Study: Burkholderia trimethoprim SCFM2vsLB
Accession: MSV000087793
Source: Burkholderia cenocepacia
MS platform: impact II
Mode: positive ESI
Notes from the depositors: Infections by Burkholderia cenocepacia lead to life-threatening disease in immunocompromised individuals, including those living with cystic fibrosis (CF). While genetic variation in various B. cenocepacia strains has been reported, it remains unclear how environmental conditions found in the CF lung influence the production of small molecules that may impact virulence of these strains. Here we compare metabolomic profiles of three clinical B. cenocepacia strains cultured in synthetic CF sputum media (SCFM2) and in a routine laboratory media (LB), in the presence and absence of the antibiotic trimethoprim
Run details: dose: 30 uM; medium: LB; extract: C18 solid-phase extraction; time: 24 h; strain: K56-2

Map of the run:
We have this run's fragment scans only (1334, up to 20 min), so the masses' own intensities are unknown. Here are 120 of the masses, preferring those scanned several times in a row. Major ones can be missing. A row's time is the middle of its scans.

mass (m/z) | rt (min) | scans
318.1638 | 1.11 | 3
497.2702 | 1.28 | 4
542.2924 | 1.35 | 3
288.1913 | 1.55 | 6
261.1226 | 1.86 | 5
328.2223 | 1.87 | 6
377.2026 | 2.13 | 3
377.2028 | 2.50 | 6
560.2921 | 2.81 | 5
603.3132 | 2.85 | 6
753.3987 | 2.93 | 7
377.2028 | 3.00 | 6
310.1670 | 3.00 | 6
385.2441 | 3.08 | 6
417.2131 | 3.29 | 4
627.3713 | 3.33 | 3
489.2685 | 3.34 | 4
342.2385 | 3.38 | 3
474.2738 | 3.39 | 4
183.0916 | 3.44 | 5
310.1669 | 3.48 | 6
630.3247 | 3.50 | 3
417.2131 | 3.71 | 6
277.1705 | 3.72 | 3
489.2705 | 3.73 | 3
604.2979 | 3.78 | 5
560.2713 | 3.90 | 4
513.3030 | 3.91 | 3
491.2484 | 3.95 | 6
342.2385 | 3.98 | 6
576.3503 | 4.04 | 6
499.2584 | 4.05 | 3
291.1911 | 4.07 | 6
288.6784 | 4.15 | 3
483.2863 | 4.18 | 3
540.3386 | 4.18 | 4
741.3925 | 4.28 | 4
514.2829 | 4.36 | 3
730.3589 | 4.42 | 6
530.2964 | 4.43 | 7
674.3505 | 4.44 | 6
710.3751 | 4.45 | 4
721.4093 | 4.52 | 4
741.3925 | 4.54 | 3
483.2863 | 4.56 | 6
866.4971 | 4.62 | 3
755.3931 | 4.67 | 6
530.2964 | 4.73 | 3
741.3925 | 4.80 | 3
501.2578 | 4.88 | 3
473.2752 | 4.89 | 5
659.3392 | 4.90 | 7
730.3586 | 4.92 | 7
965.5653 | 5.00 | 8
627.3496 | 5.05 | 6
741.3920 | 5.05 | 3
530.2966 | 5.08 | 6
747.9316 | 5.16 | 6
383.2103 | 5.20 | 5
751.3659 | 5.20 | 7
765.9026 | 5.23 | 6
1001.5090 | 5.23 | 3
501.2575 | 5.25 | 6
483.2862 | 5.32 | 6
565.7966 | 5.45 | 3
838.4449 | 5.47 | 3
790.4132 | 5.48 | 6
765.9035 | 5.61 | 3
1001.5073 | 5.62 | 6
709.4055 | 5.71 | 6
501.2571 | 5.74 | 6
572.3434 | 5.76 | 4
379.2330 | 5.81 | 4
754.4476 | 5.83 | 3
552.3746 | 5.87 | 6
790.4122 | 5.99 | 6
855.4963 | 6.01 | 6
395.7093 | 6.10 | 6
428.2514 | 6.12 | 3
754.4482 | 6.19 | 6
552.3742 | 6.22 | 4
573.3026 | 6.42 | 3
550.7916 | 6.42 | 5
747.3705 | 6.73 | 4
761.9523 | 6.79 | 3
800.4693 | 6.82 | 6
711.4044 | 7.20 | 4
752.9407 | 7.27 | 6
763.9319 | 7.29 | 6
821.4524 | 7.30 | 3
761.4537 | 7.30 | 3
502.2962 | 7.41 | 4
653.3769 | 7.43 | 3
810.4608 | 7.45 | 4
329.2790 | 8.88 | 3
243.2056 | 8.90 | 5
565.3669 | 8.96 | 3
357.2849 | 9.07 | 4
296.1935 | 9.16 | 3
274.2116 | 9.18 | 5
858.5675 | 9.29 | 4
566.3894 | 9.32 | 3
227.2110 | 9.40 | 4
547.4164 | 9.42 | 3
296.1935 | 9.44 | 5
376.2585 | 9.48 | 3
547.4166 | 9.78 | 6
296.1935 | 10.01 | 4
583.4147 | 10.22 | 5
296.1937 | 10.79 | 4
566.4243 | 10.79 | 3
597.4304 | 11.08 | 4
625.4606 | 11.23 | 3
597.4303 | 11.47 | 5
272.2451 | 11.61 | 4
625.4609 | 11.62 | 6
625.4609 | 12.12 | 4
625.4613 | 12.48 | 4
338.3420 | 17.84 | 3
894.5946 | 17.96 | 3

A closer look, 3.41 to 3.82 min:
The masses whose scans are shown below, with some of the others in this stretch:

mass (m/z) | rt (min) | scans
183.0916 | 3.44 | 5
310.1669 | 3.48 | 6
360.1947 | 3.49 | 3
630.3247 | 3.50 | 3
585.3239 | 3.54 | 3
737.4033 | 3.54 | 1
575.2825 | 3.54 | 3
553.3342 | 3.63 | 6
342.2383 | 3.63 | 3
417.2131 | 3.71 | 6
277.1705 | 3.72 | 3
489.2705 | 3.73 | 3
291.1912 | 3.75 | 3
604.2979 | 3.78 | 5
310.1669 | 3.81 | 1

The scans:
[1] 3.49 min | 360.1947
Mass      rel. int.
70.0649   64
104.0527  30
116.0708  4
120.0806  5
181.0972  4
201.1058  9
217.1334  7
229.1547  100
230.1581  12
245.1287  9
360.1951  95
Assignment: C16H30N3O4S+; most likely C16H29N3O4S as [M+H]+. No structure assigned. Class: Carboxylic acids and derivatives.
Fragment ions:
- 70.0649 C4H8N+
- 104.0527 C4H10NS+
- 116.0708 C5H10NO2+
- 120.0806 C8H10N+
- 181.0972 C9H13N2O2+
- 201.1058 C9H17N2OS+
- 217.1334 C13H17N2O+
- 229.1547 C11H21N2O3+
- 245.1287 C14H17N2O2+
- 360.1951 C16H30N3O4S+ precursor
Structure candidates for C16H29N3O4S [M+H]+, most likely first:
- Met-Pro-Leu, CSCCC(N)C(=O)N1CCCC1C(=O)NC(CC(C)C)C(=O)O, p=0.20
- Met-Pro-Ile, CCC(C)C(NC(=O)C1CCCN1C(=O)C(N)CCSC)C(=O)O, p=0.17
- other, p=0.63

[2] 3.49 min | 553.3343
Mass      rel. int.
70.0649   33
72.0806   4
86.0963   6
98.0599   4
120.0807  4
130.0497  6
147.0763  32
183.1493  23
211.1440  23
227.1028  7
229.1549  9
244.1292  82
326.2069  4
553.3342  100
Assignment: Tentatively CC(C)CC(N)C(=O)N1CCCC1C(=O)NC(C(=O)N1CCCC1C(=O)NC(CCC(N)=O)C(=O)O)C(C)C or a related isomer (C26H44N6O7, [M+H]+).
Fragment ions:
- 70.0649 C4H8N+
- 72.0806 C4H10N+
- 86.0963 C5H12N+
- 98.0599 C5H8NO+
- 120.0807 C8H10N+
- 130.0497 C5H8NO3+
- 147.0763 C5H11N2O3+
- 183.1493 C10H19N2O+
- 211.1440 C11H19N2O2+
- 229.1549 C11H21N2O3+
- 244.1292 C10H18N3O4+
- 326.2069 C16H28N3O4+
- 553.3342 C26H45N6O7+ precursor

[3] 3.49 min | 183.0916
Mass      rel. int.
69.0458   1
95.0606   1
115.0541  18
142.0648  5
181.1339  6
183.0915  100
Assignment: Tentatively Harman, Cc1nccc2c1[nH]c1ccccc12 or a related isomer (C12H10N2, [M+H]+).
Fragment ions:
- 95.0606 C5H7N2+ (loss of C7H4)
- 115.0541 C9H7+ (loss of C3H4N2)
- 142.0648 C10H8N+ (loss of C2H3N)
- 183.0915 C12H11N2+ precursor
Structure candidates for C12H10N2 [M+H]+, most likely first:
- Harman, Cc1nccc2c1[nH]c1ccccc12, p=0.48
- 2-(4-ethenyl-1H-indol-3-yl)acetonitrile, C=Cc1cccc2[nH]cc(CC#N)c12, p=0.03
- other, p=0.49

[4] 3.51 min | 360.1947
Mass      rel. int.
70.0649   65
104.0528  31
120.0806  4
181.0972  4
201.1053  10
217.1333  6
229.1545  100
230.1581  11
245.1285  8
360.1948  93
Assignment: C16H30N3O4S+; most likely C16H29N3O4S as [M+H]+. No structure assigned. Class: Carboxylic acids and derivatives.
Fragment ions:
- 70.0649 C4H8N+
- 104.0528 C4H10NS+
- 120.0806 C8H10N+
- 181.0972 C9H13N2O2+
- 201.1053 C9H17N2OS+
- 217.1333 C13H17N2O+
- 229.1545 C11H21N2O3+
- 245.1285 C14H17N2O2+
- 360.1948 C16H30N3O4S+ precursor
Structure candidates for C16H29N3O4S [M+H]+, most likely first:
- Met-Pro-Leu, CSCCC(N)C(=O)N1CCCC1C(=O)NC(CC(C)C)C(=O)O, p=0.20
- Met-Pro-Ile, CCC(C)C(NC(=O)C1CCCN1C(=O)C(N)CCSC)C(=O)O, p=0.17
- other, p=0.63

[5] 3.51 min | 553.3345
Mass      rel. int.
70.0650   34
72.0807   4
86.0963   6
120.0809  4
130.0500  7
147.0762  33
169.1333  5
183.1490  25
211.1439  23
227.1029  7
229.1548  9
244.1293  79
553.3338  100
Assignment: Tentatively CC(C)CC(N)C(=O)N1CCCC1C(=O)NC(C(=O)N1CCCC1C(=O)NC(CCC(N)=O)C(=O)O)C(C)C or a related isomer (C26H44N6O7, [M+H]+).
Fragment ions:
- 70.0650 C4H8N+
- 72.0807 C4H10N+
- 86.0963 C5H12N+
- 120.0809 C8H10N+
- 130.0500 C5H8NO3+
- 147.0762 C5H11N2O3+
- 169.1333 C9H17N2O+
- 183.1490 C10H19N2O+
- 211.1439 C11H19N2O2+
- 229.1548 C11H21N2O3+
- 244.1293 C10H18N3O4+
- 553.3338 C26H45N6O7+ precursor

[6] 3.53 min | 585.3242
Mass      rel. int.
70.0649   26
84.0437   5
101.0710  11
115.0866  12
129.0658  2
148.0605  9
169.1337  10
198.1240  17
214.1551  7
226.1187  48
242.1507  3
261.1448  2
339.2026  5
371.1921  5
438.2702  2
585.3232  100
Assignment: Tentatively CC(C)CC(NC(=O)C(CCC(N)=O)NC(=O)C1CCCN1C(=O)C(N)C(C)C)C(=O)NC(CCC(=O)O)C(=O)O or a related isomer (C26H44N6O9, [M+H]+). Class: Polypeptides.
Fragment ions:
- 70.0649 C4H8N+
- 84.0437 C4H6NO+
- 101.0710 C4H9N2O+
- 115.0866 C5H11N2O+
- 129.0658 C5H9N2O2+
- 148.0605 C5H10NO4+
- 169.1337 C9H17N2O+
- 198.1240 C9H16N3O2+
- 214.1551 C10H20N3O2+
- 226.1187 C10H16N3O3+
- 339.2026 C16H27N4O4+
- 371.1921 C16H27N4O6+
- 585.3232 C26H45N6O9+ precursor
Structure candidates for C26H44N6O9 [M+H]+, most likely first:
- CC(C)CC(NC(=O)C(CCC(N)=O)NC(=O)C1CCCN1C(=O)C(N)C(C)C)C(=O)NC(CCC(=O)O)C(=O)O, p=0.11
- other, p=0.89

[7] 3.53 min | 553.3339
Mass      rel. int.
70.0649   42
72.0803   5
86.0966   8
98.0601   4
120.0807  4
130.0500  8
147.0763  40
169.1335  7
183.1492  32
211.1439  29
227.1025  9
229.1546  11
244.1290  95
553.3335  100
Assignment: Tentatively CC(C)CC(N)C(=O)N1CCCC1C(=O)NC(C(=O)N1CCCC1C(=O)NC(CCC(N)=O)C(=O)O)C(C)C or a related isomer (C26H44N6O7, [M+H]+).
Fragment ions:
- 70.0649 C4H8N+
- 72.0803 C4H10N+
- 86.0966 C5H12N+
- 98.0601 C5H8NO+
- 120.0807 C8H10N+
- 130.0500 C5H8NO3+
- 147.0763 C5H11N2O3+
- 169.1335 C9H17N2O+
- 183.1492 C10H19N2O+
- 211.1439 C11H19N2O2+
- 227.1025 C10H15N2O4+
- 229.1546 C11H21N2O3+
- 244.1290 C10H18N3O4+
- 553.3335 C26H45N6O7+ precursor

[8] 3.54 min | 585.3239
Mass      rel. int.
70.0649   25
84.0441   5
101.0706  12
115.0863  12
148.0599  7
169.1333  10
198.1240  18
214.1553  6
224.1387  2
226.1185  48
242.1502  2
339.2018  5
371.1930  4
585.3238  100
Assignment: Tentatively CC(C)CC(NC(=O)C(CCC(N)=O)NC(=O)C1CCCN1C(=O)C(N)C(C)C)C(=O)NC(CCC(=O)O)C(=O)O or a related isomer (C26H44N6O9, [M+H]+). Class: Polypeptides.
Fragment ions:
- 70.0649 C4H8N+
- 84.0441 C4H6NO+
- 101.0706 C4H9N2O+
- 115.0863 C5H11N2O+
- 148.0599 C5H10NO4+
- 169.1333 C9H17N2O+
- 198.1240 C9H16N3O2+
- 214.1553 C10H20N3O2+
- 224.1387 C11H18N3O2+
- 226.1185 C10H16N3O3+
- 242.1502 C11H20N3O3+
- 371.1930 C16H27N4O6+
- 585.3238 C26H45N6O9+ precursor
Structure candidates for C26H44N6O9 [M+H]+, most likely first:
- CC(C)CC(NC(=O)C(CCC(N)=O)NC(=O)C1CCCN1C(=O)C(N)C(C)C)C(=O)NC(CCC(=O)O)C(=O)O, p=0.11
- other, p=0.89

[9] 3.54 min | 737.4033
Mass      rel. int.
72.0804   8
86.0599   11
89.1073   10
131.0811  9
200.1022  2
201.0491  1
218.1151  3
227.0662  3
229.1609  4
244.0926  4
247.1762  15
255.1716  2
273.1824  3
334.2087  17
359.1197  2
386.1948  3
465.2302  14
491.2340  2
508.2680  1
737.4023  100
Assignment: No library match. No formula scored well. Small ions: 131.0811 C5H11N2O2+, 89.1073 C4H13N2+, 86.0599 C4H8NO+, 72.0804 C4H10N+.

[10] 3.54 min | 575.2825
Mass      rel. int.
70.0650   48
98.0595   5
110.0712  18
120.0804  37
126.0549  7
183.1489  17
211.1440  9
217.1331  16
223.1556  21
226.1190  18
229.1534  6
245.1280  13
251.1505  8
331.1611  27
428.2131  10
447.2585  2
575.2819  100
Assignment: [M+H]+ of C27H38N6O8; probably NC(=O)CCC(NC(=O)C1CCCN1C(=O)C1CCCN1C(=O)C(N)Cc1ccccc1)C(=O)NC(CO)C(=O)O or a near isomer. Class: Polypeptides.
Fragment ions:
- 70.0650 C4H8N+
- 98.0595 C5H8NO+
- 110.0712 C5H8N3+
- 120.0804 C8H10N+
- 126.0549 C6H8NO2+
- 183.1489 C10H19N2O+
- 211.1440 C11H19N2O2+
- 217.1331 C13H17N2O+
- 223.1556 C11H19N4O+
- 226.1190 C10H16N3O3+
- 245.1280 C14H17N2O2+
- 251.1505 C12H19N4O2+
- 331.1611 C13H23N4O6+
- 428.2131 C18H30N5O7+
- 447.2585 C23H35N4O5+
- 575.2819 C27H39N6O8+ precursor

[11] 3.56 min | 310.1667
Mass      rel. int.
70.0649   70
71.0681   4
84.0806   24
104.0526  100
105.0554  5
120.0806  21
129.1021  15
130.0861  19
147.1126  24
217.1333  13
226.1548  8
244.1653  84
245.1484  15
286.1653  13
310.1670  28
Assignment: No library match. No formula scored well. Small ions: 130.0861 C6H12NO2+, 129.1021 C6H13N2O+, 120.0806 C8H10N+, 84.0806 C5H10N+, 70.0649 C4H8N+. Often a marker: 120.0806 (phenylalanine immonium), 84.0806 (lysine or pipecolate immonium), 70.0649 (proline immonium); isomers are possible.

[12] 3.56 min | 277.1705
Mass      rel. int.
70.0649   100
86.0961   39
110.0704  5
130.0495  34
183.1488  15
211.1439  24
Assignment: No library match. No formula scored well. Small ions: 86.0961 C5H12N+, 70.0649 C4H8N+. Often a marker: 86.0961 (leucine or isoleucine immonium), 70.0649 (proline immonium); isomers are possible.

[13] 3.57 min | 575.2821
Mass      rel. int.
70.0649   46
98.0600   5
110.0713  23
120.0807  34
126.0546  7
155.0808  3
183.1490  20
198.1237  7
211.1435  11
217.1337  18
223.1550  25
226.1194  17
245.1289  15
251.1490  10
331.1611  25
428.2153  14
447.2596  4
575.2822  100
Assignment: [M+H]+ of C27H38N6O8; probably NC(=O)CCC(NC(=O)C1CCCN1C(=O)C1CCCN1C(=O)C(N)Cc1ccccc1)C(=O)NC(CO)C(=O)O or a near isomer. Class: Polypeptides.
Fragment ions:
- 70.0649 C4H8N+
- 98.0600 C5H8NO+
- 110.0713 C5H8N3+
- 120.0807 C8H10N+
- 126.0546 C6H8NO2+
- 155.0808 C7H11N2O2+
- 183.1490 C10H19N2O+
- 198.1237 C9H16N3O2+
- 211.1435 C11H19N2O2+
- 217.1337 C13H17N2O+
- 223.1550 C11H19N4O+
- 226.1194 C12H18O4+•
- 245.1289 C14H17N2O2+
- 331.1611 C13H23N4O6+
- 447.2596 C23H35N4O5+
- 575.2822 C27H39N6O8+ precursor

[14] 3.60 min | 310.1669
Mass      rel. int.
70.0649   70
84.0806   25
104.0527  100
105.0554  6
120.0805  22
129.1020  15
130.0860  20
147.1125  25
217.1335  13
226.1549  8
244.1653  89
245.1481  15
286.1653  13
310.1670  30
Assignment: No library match. No formula scored well. Small ions: 130.0860 C6H12NO2+, 129.1020 C6H13N2O+, 120.0805 C8H10N+, 84.0806 C5H10N+, 70.0649 C4H8N+. Often a marker: 120.0805 (phenylalanine immonium), 84.0806 (lysine or pipecolate immonium), 70.0649 (proline immonium); isomers are possible.

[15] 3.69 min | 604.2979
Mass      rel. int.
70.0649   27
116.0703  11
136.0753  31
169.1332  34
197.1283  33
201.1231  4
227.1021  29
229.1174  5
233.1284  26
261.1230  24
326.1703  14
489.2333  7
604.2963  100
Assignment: [M+H]+ of C29H41N5O9; probably beta-casochemotide-1, CC(C)C(NC(=O)C1CCCN1C(=O)C(N)Cc1ccc(O)cc1)C(=O)NC(CCC(=O)O)C(=O)N1CCCC1C(=O)O or a near isomer. Class: Polypeptides.
Fragment ions:
- 70.0649 C4H8N+
- 116.0703 C5H10NO2+
- 136.0753 C8H10NO+
- 169.1332 C9H17N2O+
- 197.1283 C10H17N2O2+
- 201.1231 C9H17N2O3+
- 227.1021 C10H15N2O4+
- 229.1174 C10H17N2O4+
- 233.1284 C13H17N2O2+
- 261.1230 C14H17N2O3+
- 326.1703 C15H24N3O5+
- 489.2333 C24H33N4O7+
- 604.2963 C29H42N5O9+ precursor

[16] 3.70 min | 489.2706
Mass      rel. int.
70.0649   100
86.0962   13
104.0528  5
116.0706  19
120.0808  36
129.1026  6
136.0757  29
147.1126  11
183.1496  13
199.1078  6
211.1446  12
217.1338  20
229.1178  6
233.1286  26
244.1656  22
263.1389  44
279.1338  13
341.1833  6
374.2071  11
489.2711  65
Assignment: Tentatively CC(C)CC(N)C(=O)N1CCCC1C(=O)NC(Cc1ccc(O)cc1)C(=O)N1CCCC1C(=O)O or a related isomer (C25H36N4O6, [M+H]+).
Fragment ions:
- 70.0649 C4H8N+
- 86.0962 C5H12N+
- 116.0706 C5H10NO2+
- 120.0808 C8H10N+
- 129.1026 C6H13N2O+
- 136.0757 C8H10NO+
- 147.1126 C6H15N2O2+
- 183.1496 C10H19N2O+
- 199.1078 C9H15N2O3+
- 211.1446 C11H19N2O2+
- 217.1338 C13H17N2O+
- 229.1178 C10H17N2O4+
- 233.1286 C13H17N2O2+
- 244.1656 C11H22N3O3+
- 263.1389 C14H19N2O3+
- 279.1338 C14H19N2O4+
- 374.2071 C20H28N3O4+
- 489.2711 C25H37N4O6+ precursor
Structure candidates for C25H36N4O6 [M+H]+, most likely first:
- CC(C)CC(N)C(=O)N1CCCC1C(=O)NC(Cc1ccc(O)cc1)C(=O)N1CCCC1C(=O)O, p=0.37
- CCC(C)C(N)C(=O)N1CCCC1C(=O)NC(Cc1ccc(O)cc1)C(=O)N1CCCC1C(=O)O (in silico), p=0.05
- other, p=0.58

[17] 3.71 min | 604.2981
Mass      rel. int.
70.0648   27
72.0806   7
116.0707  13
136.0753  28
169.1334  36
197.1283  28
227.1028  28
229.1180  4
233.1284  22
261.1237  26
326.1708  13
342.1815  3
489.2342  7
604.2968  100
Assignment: [M+H]+ of C29H41N5O9; probably beta-casochemotide-1, CC(C)C(NC(=O)C1CCCN1C(=O)C(N)Cc1ccc(O)cc1)C(=O)NC(CCC(=O)O)C(=O)N1CCCC1C(=O)O or a near isomer.
Fragment ions:
- 70.0648 C4H8N+
- 72.0806 C4H10N+
- 116.0707 C5H10NO2+
- 136.0753 C8H10NO+
- 169.1334 C9H17N2O+
- 197.1283 C10H17N2O2+
- 227.1028 C10H15N2O4+
- 229.1180 C10H17N2O4+
- 233.1284 C13H17N2O2+
- 261.1237 C14H17N2O3+
- 326.1708 C15H24N3O5+
- 342.1815 C19H24N3O3+
- 489.2342 C24H33N4O7+
- 604.2968 C29H42N5O9+ precursor

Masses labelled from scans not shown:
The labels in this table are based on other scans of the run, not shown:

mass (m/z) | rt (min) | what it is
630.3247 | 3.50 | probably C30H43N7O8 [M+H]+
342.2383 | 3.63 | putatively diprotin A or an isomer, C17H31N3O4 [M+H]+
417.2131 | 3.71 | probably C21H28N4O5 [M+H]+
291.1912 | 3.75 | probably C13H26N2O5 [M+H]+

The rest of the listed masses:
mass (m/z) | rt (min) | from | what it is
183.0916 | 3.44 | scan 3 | tentatively Harman or an isomer, C12H10N2 [M+H]+
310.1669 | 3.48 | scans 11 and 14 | not assigned
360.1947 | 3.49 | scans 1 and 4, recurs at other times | probably C16H29N3O4S [M+H]+ (perhaps background, or a peak's tail)
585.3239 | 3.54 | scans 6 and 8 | tentatively CC(C)CC(NC(=O)C(CCC(N)=O)NC(=O)C1CCCN1C(=O)C(N)C(C)C)C(=O)NC(CCC(=O)O)C(=O)O or an isomer, C26H44N6O9 [M+H]+
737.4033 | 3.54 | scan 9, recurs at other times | not assigned (perhaps background, or a peak's tail)
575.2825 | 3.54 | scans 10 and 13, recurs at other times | likely NC(=O)CCC(NC(=O)C1CCCN1C(=O)C1CCCN1C(=O)C(N)Cc1ccccc1)C(=O)NC(CO)C(=O)O or an isomer, C27H38N6O8 [M+H]+ (perhaps background, or a peak's tail)
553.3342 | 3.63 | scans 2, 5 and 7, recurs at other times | tentatively CC(C)CC(N)C(=O)N1CCCC1C(=O)NC(C(=O)N1CCCC1C(=O)NC(CCC(N)=O)C(=O)O)C(C)C or an isomer, C26H44N6O7 [M+H]+ (perhaps background, or a peak's tail)
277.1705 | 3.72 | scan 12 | not assigned
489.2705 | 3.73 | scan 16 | tentatively CC(C)CC(N)C(=O)N1CCCC1C(=O)NC(Cc1ccc(O)cc1)C(=O)N1CCCC1C(=O)O or an isomer, C25H36N4O6 [M+H]+
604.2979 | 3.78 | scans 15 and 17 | likely beta-casochemotide-1 or an isomer, C29H41N5O9 [M+H]+
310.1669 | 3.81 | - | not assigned